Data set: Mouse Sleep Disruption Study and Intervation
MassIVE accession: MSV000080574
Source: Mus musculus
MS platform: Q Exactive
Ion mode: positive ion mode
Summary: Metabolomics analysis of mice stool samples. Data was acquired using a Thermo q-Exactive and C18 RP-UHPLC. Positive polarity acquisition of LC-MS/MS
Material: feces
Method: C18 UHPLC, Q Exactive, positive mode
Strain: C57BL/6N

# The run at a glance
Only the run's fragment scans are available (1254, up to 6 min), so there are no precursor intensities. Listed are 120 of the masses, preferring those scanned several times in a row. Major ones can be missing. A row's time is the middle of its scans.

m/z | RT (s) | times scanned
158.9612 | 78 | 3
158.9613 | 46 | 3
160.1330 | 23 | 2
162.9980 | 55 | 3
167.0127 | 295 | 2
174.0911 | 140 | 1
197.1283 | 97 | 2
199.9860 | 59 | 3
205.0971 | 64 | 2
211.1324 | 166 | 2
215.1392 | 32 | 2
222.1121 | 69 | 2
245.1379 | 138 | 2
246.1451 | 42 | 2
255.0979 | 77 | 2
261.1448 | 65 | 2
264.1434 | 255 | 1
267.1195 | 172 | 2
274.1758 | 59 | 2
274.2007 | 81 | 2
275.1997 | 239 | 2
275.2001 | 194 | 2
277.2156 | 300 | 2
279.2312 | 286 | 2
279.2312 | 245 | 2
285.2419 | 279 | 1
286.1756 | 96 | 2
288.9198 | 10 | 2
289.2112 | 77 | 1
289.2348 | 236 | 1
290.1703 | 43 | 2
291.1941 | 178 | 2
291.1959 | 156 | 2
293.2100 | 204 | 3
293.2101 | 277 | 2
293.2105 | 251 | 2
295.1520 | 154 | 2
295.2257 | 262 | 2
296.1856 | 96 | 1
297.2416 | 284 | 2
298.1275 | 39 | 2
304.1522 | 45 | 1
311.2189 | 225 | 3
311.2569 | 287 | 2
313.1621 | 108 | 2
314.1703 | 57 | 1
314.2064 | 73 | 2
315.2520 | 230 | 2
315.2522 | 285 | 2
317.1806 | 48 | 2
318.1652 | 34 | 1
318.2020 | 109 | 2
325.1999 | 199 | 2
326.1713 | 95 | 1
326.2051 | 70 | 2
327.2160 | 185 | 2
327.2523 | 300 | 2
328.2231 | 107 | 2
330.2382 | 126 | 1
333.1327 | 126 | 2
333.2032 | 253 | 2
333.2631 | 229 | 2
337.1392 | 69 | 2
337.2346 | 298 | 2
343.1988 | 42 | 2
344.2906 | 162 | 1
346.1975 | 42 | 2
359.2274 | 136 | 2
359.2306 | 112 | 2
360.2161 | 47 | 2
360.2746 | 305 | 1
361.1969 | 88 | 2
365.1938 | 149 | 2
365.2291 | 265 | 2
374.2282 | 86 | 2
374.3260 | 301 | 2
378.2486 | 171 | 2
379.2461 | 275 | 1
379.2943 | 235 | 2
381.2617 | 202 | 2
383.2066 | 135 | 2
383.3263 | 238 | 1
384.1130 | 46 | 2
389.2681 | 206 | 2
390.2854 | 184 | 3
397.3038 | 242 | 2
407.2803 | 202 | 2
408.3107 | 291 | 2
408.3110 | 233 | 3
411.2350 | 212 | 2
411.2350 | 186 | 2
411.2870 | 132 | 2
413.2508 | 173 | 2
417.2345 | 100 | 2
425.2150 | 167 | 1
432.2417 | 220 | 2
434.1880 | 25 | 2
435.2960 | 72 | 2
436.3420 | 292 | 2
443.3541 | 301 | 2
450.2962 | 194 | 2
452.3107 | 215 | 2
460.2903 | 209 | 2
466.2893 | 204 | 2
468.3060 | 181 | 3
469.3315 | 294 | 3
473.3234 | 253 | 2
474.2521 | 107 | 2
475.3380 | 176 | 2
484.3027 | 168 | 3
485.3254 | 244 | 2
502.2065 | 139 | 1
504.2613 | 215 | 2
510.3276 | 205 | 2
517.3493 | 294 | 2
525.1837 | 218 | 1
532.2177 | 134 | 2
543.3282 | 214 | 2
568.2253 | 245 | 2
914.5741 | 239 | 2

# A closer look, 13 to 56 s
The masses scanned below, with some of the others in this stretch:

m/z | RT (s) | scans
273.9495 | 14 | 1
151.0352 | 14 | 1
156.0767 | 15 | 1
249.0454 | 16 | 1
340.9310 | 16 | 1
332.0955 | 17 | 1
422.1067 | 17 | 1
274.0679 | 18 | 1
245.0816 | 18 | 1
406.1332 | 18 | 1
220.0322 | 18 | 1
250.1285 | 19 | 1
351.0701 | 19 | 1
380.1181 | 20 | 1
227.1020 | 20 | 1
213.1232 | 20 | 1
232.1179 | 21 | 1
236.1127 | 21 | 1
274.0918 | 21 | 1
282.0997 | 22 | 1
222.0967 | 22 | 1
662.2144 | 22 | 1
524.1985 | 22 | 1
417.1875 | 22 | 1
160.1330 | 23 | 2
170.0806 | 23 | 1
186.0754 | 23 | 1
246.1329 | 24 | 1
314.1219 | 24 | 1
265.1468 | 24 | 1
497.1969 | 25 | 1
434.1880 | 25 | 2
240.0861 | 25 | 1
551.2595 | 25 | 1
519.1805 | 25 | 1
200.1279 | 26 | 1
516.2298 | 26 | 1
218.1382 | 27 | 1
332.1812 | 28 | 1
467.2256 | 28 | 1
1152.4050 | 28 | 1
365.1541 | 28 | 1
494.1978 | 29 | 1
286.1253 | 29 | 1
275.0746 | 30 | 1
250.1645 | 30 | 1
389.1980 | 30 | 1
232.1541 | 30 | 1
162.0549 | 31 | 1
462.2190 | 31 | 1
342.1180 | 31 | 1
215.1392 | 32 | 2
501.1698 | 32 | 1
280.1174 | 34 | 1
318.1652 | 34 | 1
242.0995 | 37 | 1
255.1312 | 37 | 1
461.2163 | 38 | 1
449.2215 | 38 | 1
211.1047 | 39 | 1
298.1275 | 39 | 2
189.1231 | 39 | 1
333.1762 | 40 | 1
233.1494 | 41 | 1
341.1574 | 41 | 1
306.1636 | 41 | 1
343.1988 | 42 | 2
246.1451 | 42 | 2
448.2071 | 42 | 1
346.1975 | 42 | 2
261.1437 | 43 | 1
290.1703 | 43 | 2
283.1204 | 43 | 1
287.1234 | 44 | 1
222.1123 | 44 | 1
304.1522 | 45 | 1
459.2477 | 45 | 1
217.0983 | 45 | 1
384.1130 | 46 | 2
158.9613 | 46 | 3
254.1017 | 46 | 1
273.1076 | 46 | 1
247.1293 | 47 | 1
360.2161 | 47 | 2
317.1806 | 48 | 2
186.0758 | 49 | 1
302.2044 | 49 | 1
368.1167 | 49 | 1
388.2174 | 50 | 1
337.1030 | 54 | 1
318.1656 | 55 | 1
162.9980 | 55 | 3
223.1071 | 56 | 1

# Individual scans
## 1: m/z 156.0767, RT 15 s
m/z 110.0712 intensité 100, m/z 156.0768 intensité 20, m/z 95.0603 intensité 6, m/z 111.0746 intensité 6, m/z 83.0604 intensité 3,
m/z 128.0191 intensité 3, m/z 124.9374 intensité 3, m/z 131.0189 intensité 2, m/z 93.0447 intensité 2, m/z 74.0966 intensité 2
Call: C6H9N3O2, seen as [M+H]+; assigned to histidine, NC(Cc1c[nH]cn1)C(=O)O.
Structure candidates for C6H9N3O2 [M+H]+, most likely first:
  histidine, NC(Cc1c[nH]cn1)C(=O)O 0.90
  something else 0.10
Peak formulas, by exact mass:
  95.0603 C5H7N2+ loss of CH3NO2
  110.0712 C5H8N3+ histidine immonium
  156.0768 C6H10N3O2+ (precursor)

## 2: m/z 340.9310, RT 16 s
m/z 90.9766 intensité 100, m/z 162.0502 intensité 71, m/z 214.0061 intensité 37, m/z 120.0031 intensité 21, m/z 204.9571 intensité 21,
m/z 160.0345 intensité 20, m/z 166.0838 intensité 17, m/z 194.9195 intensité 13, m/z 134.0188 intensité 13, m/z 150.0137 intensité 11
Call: Unknown.

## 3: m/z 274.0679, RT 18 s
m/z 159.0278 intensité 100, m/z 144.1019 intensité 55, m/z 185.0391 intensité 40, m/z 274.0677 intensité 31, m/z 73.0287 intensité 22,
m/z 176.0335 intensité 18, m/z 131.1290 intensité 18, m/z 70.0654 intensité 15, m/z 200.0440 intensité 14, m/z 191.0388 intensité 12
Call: By mass alone: 73.0287 C3H5O2+, 70.0654 C4H8N+.

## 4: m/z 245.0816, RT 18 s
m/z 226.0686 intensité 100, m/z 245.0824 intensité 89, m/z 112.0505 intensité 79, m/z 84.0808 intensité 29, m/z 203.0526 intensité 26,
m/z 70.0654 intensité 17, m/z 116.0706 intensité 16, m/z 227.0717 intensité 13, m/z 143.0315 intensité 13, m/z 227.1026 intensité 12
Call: Best ion formula, uncertain: C8H15NNaO6+. What was isolated is the M+1 isotope of that ion.

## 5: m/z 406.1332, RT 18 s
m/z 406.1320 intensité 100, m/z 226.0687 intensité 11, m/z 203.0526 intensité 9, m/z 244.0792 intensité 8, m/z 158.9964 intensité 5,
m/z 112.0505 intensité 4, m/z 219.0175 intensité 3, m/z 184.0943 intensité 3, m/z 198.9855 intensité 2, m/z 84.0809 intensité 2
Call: Tentatively Gal.beta.1-4GlcNAc, CC(=O)NC1C(O)OC(CO)C(OC2OC(CO)C(O)C(O)C2O)C1O or a related isomer (C14H25NO11, [M+Na]+). A better scan would help confirm this.
Peak formulas, by exact mass:
  84.0809 C5H10N+
  184.0943 C7H15NNaO3+
  198.9855 C5H4NaO7+
  203.0526 C6H12NaO6+
  226.0687 C8H13NNaO5+
  244.0792 C8H15NNaO6+
  406.1320 C14H25NNaO11+ (precursor)

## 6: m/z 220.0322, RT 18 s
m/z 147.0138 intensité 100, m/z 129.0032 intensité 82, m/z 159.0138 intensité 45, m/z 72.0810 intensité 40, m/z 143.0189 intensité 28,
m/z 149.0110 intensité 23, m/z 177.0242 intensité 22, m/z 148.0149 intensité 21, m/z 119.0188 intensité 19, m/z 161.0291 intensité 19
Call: No confident match or formula.

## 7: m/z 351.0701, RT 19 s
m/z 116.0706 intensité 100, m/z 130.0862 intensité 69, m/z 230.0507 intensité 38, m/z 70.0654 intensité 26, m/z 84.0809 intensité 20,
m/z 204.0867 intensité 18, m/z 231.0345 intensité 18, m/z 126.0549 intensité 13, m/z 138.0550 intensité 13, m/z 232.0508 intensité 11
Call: By mass alone: 116.0706 C5H10NO2+, 84.0809 C5H10N+, 70.0654 C4H8N+. Commonly read as 84.0809 (lysine or pipecolate immonium), 70.0654 (proline immonium), though other structures fit.

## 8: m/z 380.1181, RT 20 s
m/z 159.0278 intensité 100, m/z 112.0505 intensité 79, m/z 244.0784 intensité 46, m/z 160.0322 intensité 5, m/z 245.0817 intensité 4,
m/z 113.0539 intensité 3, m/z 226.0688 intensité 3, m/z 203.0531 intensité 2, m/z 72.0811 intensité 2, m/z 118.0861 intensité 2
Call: Tentative formulas, best first: C18H17F3N3O3+, score 0.16.

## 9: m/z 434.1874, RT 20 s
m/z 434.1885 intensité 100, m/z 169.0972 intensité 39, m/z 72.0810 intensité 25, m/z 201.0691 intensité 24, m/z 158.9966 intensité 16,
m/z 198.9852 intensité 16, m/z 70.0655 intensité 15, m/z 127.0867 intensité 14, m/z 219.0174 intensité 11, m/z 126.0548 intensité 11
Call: Ion C17H32N5O4S2+, likely [M+H]+ of C17H31N5O4S2; structure open. A better scan would help confirm this.
Peak formulas, by exact mass:
  70.0655 C4H8N+
  72.0810 C4H10N+
  126.0548 C6H8NO2+
  127.0867 C6H11N2O+
  169.0972 C8H13N2O2+
  434.1885 C17H32N5O4S2+ (precursor)

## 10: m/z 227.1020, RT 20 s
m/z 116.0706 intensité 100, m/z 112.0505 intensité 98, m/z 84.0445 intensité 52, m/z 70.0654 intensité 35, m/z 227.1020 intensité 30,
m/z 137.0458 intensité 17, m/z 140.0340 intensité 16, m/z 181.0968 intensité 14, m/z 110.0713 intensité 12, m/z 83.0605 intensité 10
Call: Ion C10H15N2O4+, likely [M+H]+ of C10H14N2O4; structure open. Likely class: Carboxylic acids and derivatives.
Structure candidates for C10H14N2O4 [M+H]+, most likely first:
  PyroGlu-Pro, O=C1CCC(C(=O)N2CCCC2C(=O)O)N1 0.29
  something else 0.71
Peak formulas, by exact mass:
  70.0654 C4H8N+
  83.0605 C4H7N2+
  84.0445 C4H6NO+
  116.0706 C5H10NO2+
  137.0458 C7H7NO2+•
  140.0340 C6H6NO3+ loss of C4H9NO
  181.0968 C9H13N2O2+ loss of CH2O2
  227.1020 C10H15N2O4+ (precursor)

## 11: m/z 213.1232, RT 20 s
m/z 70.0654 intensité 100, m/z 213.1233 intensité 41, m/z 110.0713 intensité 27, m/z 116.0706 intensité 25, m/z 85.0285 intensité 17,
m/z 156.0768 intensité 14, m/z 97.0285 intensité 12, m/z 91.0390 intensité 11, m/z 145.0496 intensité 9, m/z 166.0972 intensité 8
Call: Ion C10H17N2O3+, likely [M+H]+ of C10H16N2O3; structure open. Likely class: Carboxylic acids and derivatives.
Structure candidates for C10H16N2O3 [M+H]+, most likely first:
  Pro-Pro, O=C(O)C1CCCN1C(=O)C1CCCN1 0.41
  something else 0.59
Peak formulas, by exact mass:
  70.0654 C4H8N+
  85.0285 C4H5O2+
  91.0390 C3H7O3+
  97.0285 C5H5O2+
  116.0706 C5H10NO2+ loss of C5H7NO
  213.1233 C10H17N2O3+ (precursor)

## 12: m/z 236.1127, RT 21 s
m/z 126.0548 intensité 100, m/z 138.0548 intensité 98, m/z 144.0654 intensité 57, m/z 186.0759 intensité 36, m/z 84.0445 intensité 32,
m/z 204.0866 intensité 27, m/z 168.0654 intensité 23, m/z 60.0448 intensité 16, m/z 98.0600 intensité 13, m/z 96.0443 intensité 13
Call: [M+H]+ of C9H17NO6; probably Methyl 2-acetamido-2-deoxy-glucopyranoside, COC1OC(CO)C(O)C(O)C1NC(C)=O or a near isomer. Likely class: Organooxygen compounds.
Structure candidates for C9H17NO6 [M+H]+, most likely first:
  Methyl 2-acetamido-2-deoxy-glucopyranoside, COC1OC(CO)C(O)C(O)C1NC(C)=O 0.30
  COC1OC(CO)C(O)C(NC(C)=O)C1O 0.04
  COC1OC(C(O)CO)C(O)C1NC(C)=O 0.03
  something else 0.63
Peak formulas, by exact mass:
  60.0448 C2H6NO+
  84.0445 C4H6NO+
  96.0443 C5H6NO+
  98.0600 C5H8NO+
  126.0548 C6H8NO2+
  138.0548 C7H8NO2+
  144.0654 C6H10NO3+ loss of C3H8O3
  168.0654 C8H10NO3+
  186.0759 C8H12NO4+
  204.0866 C8H14NO5+ loss of CH4O

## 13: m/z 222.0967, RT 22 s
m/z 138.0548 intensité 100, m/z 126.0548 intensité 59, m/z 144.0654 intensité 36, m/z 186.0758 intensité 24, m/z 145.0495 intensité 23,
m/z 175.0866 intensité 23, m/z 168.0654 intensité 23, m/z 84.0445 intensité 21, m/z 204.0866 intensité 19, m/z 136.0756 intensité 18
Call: [M+H]+ of C8H15NO6; probably N-acetylglucosamine, CC(=O)NC1C(O)OC(CO)C(O)C1O or a near isomer. Likely class: Organooxygen compounds.
Structure candidates for C8H15NO6 [M+H]+, most likely first:
  N-acetylglucosamine, CC(=O)NC1C(O)OC(CO)C(O)C1O 0.48
  N-Acetyl-D-Mannosamine, CC(=O)NC(C=O)C(O)C(O)C(O)CO 0.12
  CC(=O)NC(O)C1OC(CO)C(O)C1O 0.04
  CC(=O)NC1C(O)C(O)OC(CO)C1O 0.03
  something else 0.33
Peak formulas, by exact mass:
  84.0445 C4H6NO+
  126.0548 C6H8NO2+
  138.0548 C7H8NO2+
  144.0654 C6H10NO3+ loss of C2H6O3
  145.0495 C6H9O4+ loss of C2H7NO2
  168.0654 C8H10NO3+ loss of 3 H2O
  186.0758 C8H12NO4+ loss of 2 H2O
  204.0866 C8H14NO5+ loss of H2O

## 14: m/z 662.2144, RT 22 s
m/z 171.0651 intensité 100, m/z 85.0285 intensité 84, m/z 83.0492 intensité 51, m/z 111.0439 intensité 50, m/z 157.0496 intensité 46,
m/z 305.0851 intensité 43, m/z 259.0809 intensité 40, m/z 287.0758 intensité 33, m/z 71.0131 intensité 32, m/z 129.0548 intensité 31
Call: Ion C24H40NO20+, likely [M+NH4]+ of C24H36O20; structure open. Likely class: Organooxygen compounds.
Peak formulas, by exact mass:
  71.0131 C3H3O2+
  83.0492 C5H7O+
  85.0285 C4H5O2+
  111.0439 C6H7O2+
  129.0548 C6H9O3+
  157.0496 C7H9O4+
  171.0651 C8H11O4+
  259.0809 C11H15O7+
  287.0758 C12H15O8+
  305.0851 C12H17O9+

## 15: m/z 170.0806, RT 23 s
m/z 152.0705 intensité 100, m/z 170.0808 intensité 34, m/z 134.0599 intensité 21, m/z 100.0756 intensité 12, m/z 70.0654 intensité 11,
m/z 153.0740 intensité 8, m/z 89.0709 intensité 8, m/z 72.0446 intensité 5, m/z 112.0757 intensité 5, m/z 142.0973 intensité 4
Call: The ion is C8H12NO3+.
Peak formulas, by exact mass:
  70.0654 C4H8N+
  72.0446 C3H6NO+ loss of C5H6O2
  100.0756 C5H10NO+ loss of C3H2O2
  112.0757 C6H10NO+ loss of C2H2O2
  134.0599 C8H8NO+ loss of 2 H2O
  152.0705 C8H10NO2+ loss of H2O
  170.0808 C8H12NO3+ (precursor)

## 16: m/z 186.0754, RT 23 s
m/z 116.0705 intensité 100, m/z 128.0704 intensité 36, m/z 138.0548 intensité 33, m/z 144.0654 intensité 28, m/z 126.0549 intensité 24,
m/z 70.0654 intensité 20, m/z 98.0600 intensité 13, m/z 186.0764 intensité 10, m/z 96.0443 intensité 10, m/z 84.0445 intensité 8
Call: Elutes with scan 13, and together they fit one molecule, C8H15NO6, as [M+H]+ there and [M+H-2H2O]+ here. So this ion is probably C8H12NO4+.
Peak formulas, by exact mass:
  70.0654 C4H8N+
  84.0445 C4H6NO+
  96.0443 C5H6NO+ loss of C3H6O3
  98.0600 C5H8NO+ loss of C3H4O3
  116.0705 C5H10NO2+ loss of C3H2O2
  126.0549 C6H8NO2+ loss of C2H4O2
  128.0704 C6H10NO2+ loss of C2H2O2
  138.0548 C7H8NO2+ loss of CH4O2
  144.0654 C6H10NO3+ loss of C2H2O
  186.0764 C8H12NO4+ (precursor)

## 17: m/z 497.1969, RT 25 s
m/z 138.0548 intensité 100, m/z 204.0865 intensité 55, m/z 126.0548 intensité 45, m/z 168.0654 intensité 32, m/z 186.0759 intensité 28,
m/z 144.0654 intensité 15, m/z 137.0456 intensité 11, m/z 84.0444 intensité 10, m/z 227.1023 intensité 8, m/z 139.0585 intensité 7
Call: Putatively (NAG)(NAM)-None (C19H32N2O13, [M+H]+): N(C(C)=O)C1C(O)OC(CO)C(OC2OC(CO)C(O)C(O)C2NC(C)=O)C1OC(C)C(=O)O.
Peak formulas, by exact mass:
  84.0444 C4H6NO+
  126.0548 C6H8NO2+
  138.0548 C7H8NO2+
  144.0654 C6H10NO3+
  168.0654 C8H10NO3+
  186.0759 C8H12NO4+
  204.0865 C8H14NO5+ HexNAc oxonium

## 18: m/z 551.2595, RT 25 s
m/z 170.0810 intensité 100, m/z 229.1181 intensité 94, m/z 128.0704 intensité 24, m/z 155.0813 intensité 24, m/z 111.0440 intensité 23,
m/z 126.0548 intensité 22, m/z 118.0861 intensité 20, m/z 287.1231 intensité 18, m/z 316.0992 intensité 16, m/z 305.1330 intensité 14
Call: By mass alone: 118.0861 C5H12NO2+.

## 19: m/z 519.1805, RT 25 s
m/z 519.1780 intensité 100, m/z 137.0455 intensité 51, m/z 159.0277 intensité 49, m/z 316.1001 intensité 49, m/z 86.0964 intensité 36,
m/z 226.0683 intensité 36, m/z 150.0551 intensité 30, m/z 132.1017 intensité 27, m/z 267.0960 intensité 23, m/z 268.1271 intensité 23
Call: Appears at about the same time as scan 17, and together they fit one molecule, C19H32N2O13, as [M+H]+ there and [M+Na]+ here. [M+Na]+ of C19H32N2O13; best candidate, uncertain: (NAG)(NAM)-None, CC(=O)NC1C(OC2C(CO)OC(O)C(NC(C)=O)C2OC(C)C(=O)O)OC(CO)C(O)C1O. Likely class: Organooxygen compounds. A better scan would help confirm this.
Structure candidates for C19H32N2O13 [M+Na]+, most likely first:
  (NAG)(NAM)-None, CC(=O)NC1C(OC2C(CO)OC(O)C(NC(C)=O)C2OC(C)C(=O)O)OC(CO)C(O)C1O 0.65
  CC(=O)NC(C=O)C(OC(C)C(=O)O)C(OC1OC(CO)C(O)C(O)C1NC(C)=O)C(O)CO 0.08
  beta-MurNAc-(1->4)-GlcpNAc, CC(=O)NC1C(O)OC(CO)C(OC2OC(CO)C(O)C(OC(C)C(=O)O)C2NC(C)=O)C1O 0.03
  something else 0.24
Peak formulas, by exact mass:
  86.0964 C5H12N+
  132.1017 C6H14NO2+
  137.0455 C4H9O5+
  150.0551 C8H8NO2+
  159.0277 C6H7O5+
  226.0683 C8H13NNaO5+
  316.1001 C11H19NNaO8+
  519.1780 C19H32N2NaO13+ (precursor)

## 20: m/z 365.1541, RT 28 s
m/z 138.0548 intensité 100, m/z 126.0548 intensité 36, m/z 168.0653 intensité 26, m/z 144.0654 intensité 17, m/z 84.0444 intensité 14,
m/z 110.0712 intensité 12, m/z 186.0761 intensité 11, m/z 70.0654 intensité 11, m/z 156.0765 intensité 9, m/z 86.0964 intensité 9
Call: Ion C14H25N2O9+, likely [M+H]+ of C14H24N2O9; structure open. Likely class: Organooxygen compounds.
Peak formulas, by exact mass:
  70.0654 C4H8N+
  84.0444 C4H6NO+
  86.0964 C5H12N+
  126.0548 C6H8NO2+
  138.0548 C7H8NO2+
  144.0654 C6H10NO3+
  168.0653 C8H10NO3+
  186.0761 C8H12NO4+

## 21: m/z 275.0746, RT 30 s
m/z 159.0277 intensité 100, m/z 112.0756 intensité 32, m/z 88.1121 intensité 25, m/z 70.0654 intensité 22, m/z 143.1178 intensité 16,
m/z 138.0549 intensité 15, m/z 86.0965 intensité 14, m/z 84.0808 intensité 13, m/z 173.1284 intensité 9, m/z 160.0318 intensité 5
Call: Ion C10H12N4NaO4+, likely [M+Na]+ of C10H12N4O4; structure open.
Structure candidates for C10H12N4O4 [M+Na]+, most likely first:
  Deoxyinosine, O=c1[nH]cnc2c1ncn2C1CC(O)C(CO)O1 0.28
  something else 0.72
Peak formulas, by exact mass:
  70.0654 C4H8N+
  84.0808 C5H10N+
  112.0756 C6H10NO+
  138.0549 C7H8NO2+
  159.0277 C5H4N4NaO+

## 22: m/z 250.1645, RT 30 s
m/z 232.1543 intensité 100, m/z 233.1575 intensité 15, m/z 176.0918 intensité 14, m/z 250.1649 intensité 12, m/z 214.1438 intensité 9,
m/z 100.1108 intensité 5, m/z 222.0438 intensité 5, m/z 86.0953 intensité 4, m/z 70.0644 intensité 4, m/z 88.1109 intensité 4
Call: Ion C11H24NO5+, likely [M+H]+ of C11H23NO5; structure open. Likely class: Organooxygen compounds.
Structure candidates for C11H23NO5 [M+H]+, most likely first:
  3,4,5,6-tetrahydroxy-2-(pentylamino)hexanal, CCCCCNC(C=O)C(O)C(O)C(O)CO 0.09
  CC(C)CCNCC1OC(O)(CO)C(O)C1O 0.04
  CC(C)CCNC(C=O)C(O)C(O)C(O)CO (in silico) 0.03
  something else 0.84
Peak formulas, by exact mass:
  86.0953 C5H12N+
  100.1108 C6H14N+
  176.0918 C7H14NO4+ loss of C4H10O
  214.1438 C11H20NO3+ loss of 2 H2O
  232.1543 C11H22NO4+ loss of H2O
  250.1649 C11H24NO5+ (precursor)

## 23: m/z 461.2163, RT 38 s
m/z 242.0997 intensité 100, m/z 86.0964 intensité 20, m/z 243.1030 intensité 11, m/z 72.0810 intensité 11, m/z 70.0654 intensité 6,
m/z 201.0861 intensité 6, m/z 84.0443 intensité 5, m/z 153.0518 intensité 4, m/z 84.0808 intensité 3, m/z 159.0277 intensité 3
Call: By mass alone: 86.0964 C5H12N+, 72.0810 C4H10N+, 70.0654 C4H8N+. Commonly read as 86.0964 (leucine or isoleucine immonium), though other structures fit.

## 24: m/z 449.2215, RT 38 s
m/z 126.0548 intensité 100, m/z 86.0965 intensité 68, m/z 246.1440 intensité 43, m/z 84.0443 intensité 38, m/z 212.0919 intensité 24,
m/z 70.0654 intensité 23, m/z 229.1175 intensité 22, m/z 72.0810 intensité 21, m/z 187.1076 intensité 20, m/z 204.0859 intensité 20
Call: Ion C18H33N4O9+, likely [M+H]+ of C18H32N4O9; structure open.
Structure candidates for C18H32N4O9 [M+H]+, most likely first:
  CCC(C)C(NC(=O)C(N)CC(=O)NC1OC(CO)C(O)C(O)C1NC(C)=O)C(=O)O (in silico) 0.09
  CC(=O)NC1C(NC(=O)CC(N)C(=O)NC(CC(C)C)C(=O)O)OC(CO)C(O)C1O (in silico) 0.03
  something else 0.88
Peak formulas, by exact mass:
  70.0654 C4H8N+
  72.0810 C4H10N+
  84.0443 C4H6NO+
  86.0965 C5H12N+
  126.0548 C6H8NO2+
  187.1076 C8H15N2O3+
  204.0859 C8H14NO5+
  212.0919 C10H14NO4+
  229.1175 C10H17N2O4+
  246.1440 C10H20N3O4+

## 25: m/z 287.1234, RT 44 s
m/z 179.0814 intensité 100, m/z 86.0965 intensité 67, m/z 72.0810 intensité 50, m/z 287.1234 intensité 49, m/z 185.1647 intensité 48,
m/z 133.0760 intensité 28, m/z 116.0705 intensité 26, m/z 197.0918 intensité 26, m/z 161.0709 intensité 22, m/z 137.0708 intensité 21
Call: Ion C12H19N2O6+, likely [M+H]+ of C12H18N2O6; structure open.
Peak formulas, by exact mass:
  72.0810 C4H10N+
  86.0965 C5H12N+
  116.0705 C5H10NO2+
  133.0760 C8H9N2+
  137.0708 C7H9N2O+
  161.0709 C9H9N2O+
  179.0814 C9H11N2O2+
  197.0918 C9H13N2O3+ loss of C3H6O3
  287.1234 C12H19N2O6+ (precursor)

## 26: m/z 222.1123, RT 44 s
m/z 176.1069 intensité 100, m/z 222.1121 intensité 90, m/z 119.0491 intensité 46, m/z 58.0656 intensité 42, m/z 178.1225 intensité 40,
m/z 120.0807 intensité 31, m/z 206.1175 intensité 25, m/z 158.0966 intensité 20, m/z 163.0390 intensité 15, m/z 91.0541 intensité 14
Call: Ion C12H16NO3+, likely [M+H]+ of C12H15NO3; structure open.
Peak formulas, by exact mass:
  58.0656 C3H8N+
  91.0541 C7H7+
  119.0491 C8H7O+
  120.0807 C8H10N+
  158.0966 C11H12N+ loss of CH2O2 + H2O
  163.0390 C9H7O3+ loss of C3H9N
  176.1069 C11H14NO+ loss of CH2O2
  178.1225 C11H16NO+ loss of CO2
  222.1121 C12H16NO3+ (precursor)

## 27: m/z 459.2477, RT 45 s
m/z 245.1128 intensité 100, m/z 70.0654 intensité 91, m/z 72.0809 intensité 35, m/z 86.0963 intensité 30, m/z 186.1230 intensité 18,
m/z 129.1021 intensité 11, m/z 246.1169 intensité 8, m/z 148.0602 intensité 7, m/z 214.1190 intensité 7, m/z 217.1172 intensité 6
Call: The ion is C20H35N4O8+. Likely class: Polypeptides.
Peak formulas, by exact mass:
  70.0654 C4H8N+
  72.0809 C4H10N+
  86.0963 C5H12N+
  129.1021 C6H13N2O+
  148.0602 C5H10NO4+
  186.1230 C8H16N3O2+
  214.1190 C9H16N3O3+
  217.1172 C9H17N2O4+
  245.1128 C10H17N2O5+

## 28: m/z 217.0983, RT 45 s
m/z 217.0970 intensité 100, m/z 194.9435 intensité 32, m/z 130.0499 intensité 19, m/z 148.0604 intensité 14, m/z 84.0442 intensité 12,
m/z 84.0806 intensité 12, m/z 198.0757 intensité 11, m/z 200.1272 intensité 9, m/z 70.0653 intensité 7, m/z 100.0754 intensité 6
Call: By mass alone: 84.0806 C5H10N+, 84.0442 C4H6NO+, 70.0653 C4H8N+. Commonly read as 84.0806 (lysine or pipecolate immonium), 84.0442 (glutamate or glutamine fragment), 70.0653 (proline immonium), though other structures fit.

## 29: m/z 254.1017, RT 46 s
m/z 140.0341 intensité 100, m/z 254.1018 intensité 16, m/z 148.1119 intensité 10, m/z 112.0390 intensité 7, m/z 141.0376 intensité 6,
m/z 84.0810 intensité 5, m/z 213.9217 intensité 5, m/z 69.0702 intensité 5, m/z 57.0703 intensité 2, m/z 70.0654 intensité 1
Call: Ion C12H16NO5+, likely [M+H]+ of C12H15NO5; structure open.
Peak formulas, by exact mass:
  69.0702 C5H9+
  84.0810 C5H10N+
  112.0390 C5H6NO2+
  140.0341 C6H6NO3+
  148.1119 C10H14N+
  254.1018 C12H16NO5+ (precursor)

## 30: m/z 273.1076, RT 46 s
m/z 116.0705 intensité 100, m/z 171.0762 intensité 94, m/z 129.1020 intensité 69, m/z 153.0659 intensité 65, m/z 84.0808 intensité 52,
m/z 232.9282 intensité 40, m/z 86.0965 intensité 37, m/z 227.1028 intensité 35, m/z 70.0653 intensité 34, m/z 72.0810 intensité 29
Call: The ion is C11H17N2O6+. Likely class: Carboxylic acids and derivatives.
Peak formulas, by exact mass:
  70.0653 C4H8N+
  72.0810 C4H10N+
  84.0808 C5H10N+
  86.0965 C5H12N+
  116.0705 C5H10NO2+
  129.1020 C6H13N2O+
  153.0659 C7H9N2O2+
  171.0762 C7H11N2O3+
  227.1028 C10H15N2O4+ loss of CH2O2

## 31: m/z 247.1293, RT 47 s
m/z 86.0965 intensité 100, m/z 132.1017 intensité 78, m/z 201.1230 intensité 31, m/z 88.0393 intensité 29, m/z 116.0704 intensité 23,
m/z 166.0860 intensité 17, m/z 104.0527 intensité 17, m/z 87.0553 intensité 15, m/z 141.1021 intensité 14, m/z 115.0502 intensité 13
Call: [M+H]+ of aspartylleucine (C10H18N2O5); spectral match. C(=O)(O)C(CC(C)C)NC(=O)C(N)CC(=O)O Stereochemistry is not determined. Compound class: Carboxylic acids and derivatives.
Peak formulas, by exact mass:
  86.0965 C5H12N+
  87.0553 C3H7N2O+
  88.0393 C3H6NO2+
  115.0502 C4H7N2O2+
  116.0704 C5H10NO2+
  132.1017 C6H14NO2+
  141.1021 C7H13N2O+
  166.0860 C9H12NO2+
  201.1230 C9H17N2O3+ loss of CH2O2

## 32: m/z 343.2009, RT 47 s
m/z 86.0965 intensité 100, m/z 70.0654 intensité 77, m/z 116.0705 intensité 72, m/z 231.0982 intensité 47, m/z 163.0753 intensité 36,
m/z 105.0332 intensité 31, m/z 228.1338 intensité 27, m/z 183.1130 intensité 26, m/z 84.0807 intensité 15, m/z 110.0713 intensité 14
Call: By mass alone: 116.0705 C5H10NO2+, 86.0965 C5H12N+, 84.0807 C5H10N+, 70.0654 C4H8N+. Commonly read as 86.0965 (leucine or isoleucine immonium), 70.0654 (proline immonium), though other structures fit.

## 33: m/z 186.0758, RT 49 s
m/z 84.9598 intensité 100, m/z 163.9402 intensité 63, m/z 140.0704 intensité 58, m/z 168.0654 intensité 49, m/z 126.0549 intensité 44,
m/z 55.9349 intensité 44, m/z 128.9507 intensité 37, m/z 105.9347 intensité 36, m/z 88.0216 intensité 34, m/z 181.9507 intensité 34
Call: Ion C8H12NO4+, likely [M+H]+ of C8H11NO4; structure open. Some main peaks are unassigned, so the spectrum may be mixed.

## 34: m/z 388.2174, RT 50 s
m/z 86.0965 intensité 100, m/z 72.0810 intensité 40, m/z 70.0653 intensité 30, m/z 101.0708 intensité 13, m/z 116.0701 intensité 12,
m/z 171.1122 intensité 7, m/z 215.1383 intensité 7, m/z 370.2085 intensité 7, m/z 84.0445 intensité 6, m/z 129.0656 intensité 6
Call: Best ion formula, uncertain: C16H30N5O6+.
Peak formulas, by exact mass:
  70.0653 C4H8N+
  72.0810 C4H10N+
  84.0445 C4H6NO+
  86.0965 C5H12N+
  101.0708 C4H9N2O+
  116.0701 C5H10NO2+
  129.0656 C5H9N2O2+
  171.1122 C8H15N2O2+
  215.1383 C10H19N2O3+
  370.2085 C16H28N5O5+ loss of H2O

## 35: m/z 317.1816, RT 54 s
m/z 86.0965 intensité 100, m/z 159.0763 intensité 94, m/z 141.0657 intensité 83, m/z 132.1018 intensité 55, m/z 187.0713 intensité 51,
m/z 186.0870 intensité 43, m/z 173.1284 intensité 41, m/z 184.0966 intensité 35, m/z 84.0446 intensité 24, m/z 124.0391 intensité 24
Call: Ion C13H25N4O5+, likely [M+H]+ of C13H24N4O5; structure open.
Peak formulas, by exact mass:
  84.0446 C4H6NO+
  86.0965 C5H12N+
  124.0391 C6H6NO2+
  132.1018 C6H14NO2+
  141.0657 C6H9N2O2+
  159.0763 C6H11N2O3+
  173.1284 C8H17N2O2+
  184.0966 C9H14NO3+
  186.0870 C7H12N3O3+
  187.0713 C7H11N2O4+

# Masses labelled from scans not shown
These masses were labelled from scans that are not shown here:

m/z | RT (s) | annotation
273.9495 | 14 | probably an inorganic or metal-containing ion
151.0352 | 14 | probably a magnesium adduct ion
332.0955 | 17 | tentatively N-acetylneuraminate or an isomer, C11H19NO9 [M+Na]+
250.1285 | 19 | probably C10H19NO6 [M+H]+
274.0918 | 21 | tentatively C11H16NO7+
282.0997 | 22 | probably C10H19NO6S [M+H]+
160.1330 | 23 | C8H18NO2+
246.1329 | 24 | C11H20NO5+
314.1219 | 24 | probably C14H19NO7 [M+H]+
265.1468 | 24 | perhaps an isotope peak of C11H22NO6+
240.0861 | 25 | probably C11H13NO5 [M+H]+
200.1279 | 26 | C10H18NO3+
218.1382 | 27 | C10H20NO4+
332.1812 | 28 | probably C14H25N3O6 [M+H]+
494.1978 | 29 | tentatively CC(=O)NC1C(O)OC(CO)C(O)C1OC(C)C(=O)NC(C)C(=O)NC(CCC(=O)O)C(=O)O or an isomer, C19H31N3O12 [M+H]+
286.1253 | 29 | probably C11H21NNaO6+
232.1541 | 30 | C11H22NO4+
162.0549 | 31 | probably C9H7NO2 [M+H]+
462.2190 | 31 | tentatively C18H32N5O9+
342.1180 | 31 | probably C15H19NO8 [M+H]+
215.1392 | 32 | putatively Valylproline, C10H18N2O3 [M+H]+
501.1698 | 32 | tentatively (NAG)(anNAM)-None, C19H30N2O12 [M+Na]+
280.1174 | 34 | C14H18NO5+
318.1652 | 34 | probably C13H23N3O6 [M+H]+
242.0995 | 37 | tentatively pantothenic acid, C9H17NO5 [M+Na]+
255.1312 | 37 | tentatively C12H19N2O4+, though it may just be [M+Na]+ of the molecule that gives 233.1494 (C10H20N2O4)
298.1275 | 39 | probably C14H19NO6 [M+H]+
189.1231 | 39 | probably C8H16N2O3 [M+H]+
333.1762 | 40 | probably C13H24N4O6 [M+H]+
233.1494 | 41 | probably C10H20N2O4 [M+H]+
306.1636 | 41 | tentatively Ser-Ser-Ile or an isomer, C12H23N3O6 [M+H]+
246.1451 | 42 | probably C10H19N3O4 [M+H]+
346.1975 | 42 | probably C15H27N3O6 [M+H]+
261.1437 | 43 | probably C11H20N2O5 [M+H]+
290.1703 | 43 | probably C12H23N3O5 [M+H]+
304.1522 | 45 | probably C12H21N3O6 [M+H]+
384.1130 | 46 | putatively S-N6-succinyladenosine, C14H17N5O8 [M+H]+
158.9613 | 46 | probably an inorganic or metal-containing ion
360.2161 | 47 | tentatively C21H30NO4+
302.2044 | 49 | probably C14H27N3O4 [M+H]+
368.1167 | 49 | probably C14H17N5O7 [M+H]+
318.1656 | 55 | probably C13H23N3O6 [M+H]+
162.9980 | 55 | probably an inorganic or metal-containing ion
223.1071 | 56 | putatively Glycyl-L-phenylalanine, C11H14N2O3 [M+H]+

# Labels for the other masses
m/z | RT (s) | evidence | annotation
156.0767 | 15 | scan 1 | histidine, C6H9N3O2 [M+H]+
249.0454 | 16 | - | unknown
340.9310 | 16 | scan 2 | unknown
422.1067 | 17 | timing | probably [M+K]+ of the molecule that gives 406.1332 (tentatively Gal.beta.1-4GlcNAc or an isomer)
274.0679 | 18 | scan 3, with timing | probably [M+K]+ of the molecule that gives 236.1127 (likely Methyl 2-acetamido-2-deoxy-glucopyranoside or an isomer)
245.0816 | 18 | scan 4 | perhaps an isotope peak of C8H15NNaO6+
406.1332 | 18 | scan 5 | tentatively Gal.beta.1-4GlcNAc or an isomer, C14H25NO11 [M+Na]+
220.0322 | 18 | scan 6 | unknown
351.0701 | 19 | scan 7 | unknown
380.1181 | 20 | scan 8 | unknown
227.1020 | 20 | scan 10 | probably C10H14N2O4 [M+H]+
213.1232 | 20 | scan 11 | probably C10H16N2O3 [M+H]+
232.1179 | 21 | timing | probably [M+H-H2O]+ of the molecule that gives 250.1285 (C10H19NO6)
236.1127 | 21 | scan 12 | likely Methyl 2-acetamido-2-deoxy-glucopyranoside or an isomer, C9H17NO6 [M+H]+
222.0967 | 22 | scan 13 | likely N-acetylglucosamine or an isomer, C8H15NO6 [M+H]+
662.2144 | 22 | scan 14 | probably C24H36O20 [M+NH4]+
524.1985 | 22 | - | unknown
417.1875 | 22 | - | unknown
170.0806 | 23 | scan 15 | C8H12NO3+
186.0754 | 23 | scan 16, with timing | probably [M+H-2H2O]+ of the molecule that gives 222.0967 (likely N-acetylglucosamine or an isomer)
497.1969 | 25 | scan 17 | putatively (NAG)(NAM)-None, C19H32N2O13 [M+H]+
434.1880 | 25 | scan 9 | probably C17H31N5O4S2 [M+H]+
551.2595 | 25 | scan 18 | unknown
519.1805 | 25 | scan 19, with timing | probably [M+Na]+ of the molecule that gives 497.1969 (putatively (NAG)(NAM)-None)
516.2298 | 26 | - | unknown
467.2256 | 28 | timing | probably [2M+K]+ of the molecule that gives 215.1392 (putatively Valylproline)
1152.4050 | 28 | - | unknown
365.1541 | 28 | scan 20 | probably C14H24N2O9 [M+H]+
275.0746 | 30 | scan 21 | probably C10H12N4O4 [M+Na]+
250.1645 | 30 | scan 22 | probably C11H23NO5 [M+H]+
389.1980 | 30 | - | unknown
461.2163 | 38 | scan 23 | unknown
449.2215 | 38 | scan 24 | probably C18H32N4O9 [M+H]+
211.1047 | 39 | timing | probably [M+Na]+ of the molecule that gives 189.1231 (C8H16N2O3)
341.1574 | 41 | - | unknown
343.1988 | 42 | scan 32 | unknown
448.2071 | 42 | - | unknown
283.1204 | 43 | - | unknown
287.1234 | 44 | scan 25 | probably C12H18N2O6 [M+H]+
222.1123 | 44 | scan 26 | probably C12H15NO3 [M+H]+
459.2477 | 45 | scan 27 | C20H35N4O8+
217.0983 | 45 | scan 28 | unknown
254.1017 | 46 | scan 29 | probably C12H15NO5 [M+H]+
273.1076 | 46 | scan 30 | C11H17N2O6+
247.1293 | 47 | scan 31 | putatively aspartylleucine or an isomer, C10H18N2O5 [M+H]+
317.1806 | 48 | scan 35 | probably C13H24N4O5 [M+H]+
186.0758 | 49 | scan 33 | probably C8H11NO4 [M+H]+ (the spectrum may be mixed)
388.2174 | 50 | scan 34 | tentatively C16H30N5O6+
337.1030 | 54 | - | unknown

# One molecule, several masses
- At 18 s, 2 masses probably come from one molecule, tentatively Gal.beta.1-4GlcNAc or an isomer (C14H25NO11): 406.1332 [M+Na]+ and 422.1067 [M+K]+.
- At 19 s, 2 masses probably come from one molecule, C10H19NO6: 250.1285 [M+H]+ and 232.1179 [M+H-H2O]+.
- At 21 s, 2 masses probably come from one molecule, likely Methyl 2-acetamido-2-deoxy-glucopyranoside or an isomer (C9H17NO6): 236.1127 [M+H]+ and 274.0679 [M+K]+.
- At 22 s, 2 masses probably come from one molecule, likely N-acetylglucosamine or an isomer (C8H15NO6): 222.0967 [M+H]+ and 186.0754 [M+H-2H2O]+.
- At 25 s, 2 masses probably come from one molecule, putatively (NAG)(NAM)-None (C19H32N2O13): 497.1969 [M+H]+ and 519.1805 [M+Na]+.
- At 32 s, 2 masses probably come from one molecule, putatively Valylproline (C10H18N2O3): 215.1392 [M+H]+ and 467.2256 [2M+K]+.
- At 39 s, 2 masses probably come from one molecule, C8H16N2O3: 189.1231 [M+H]+ and 211.1047 [M+Na]+.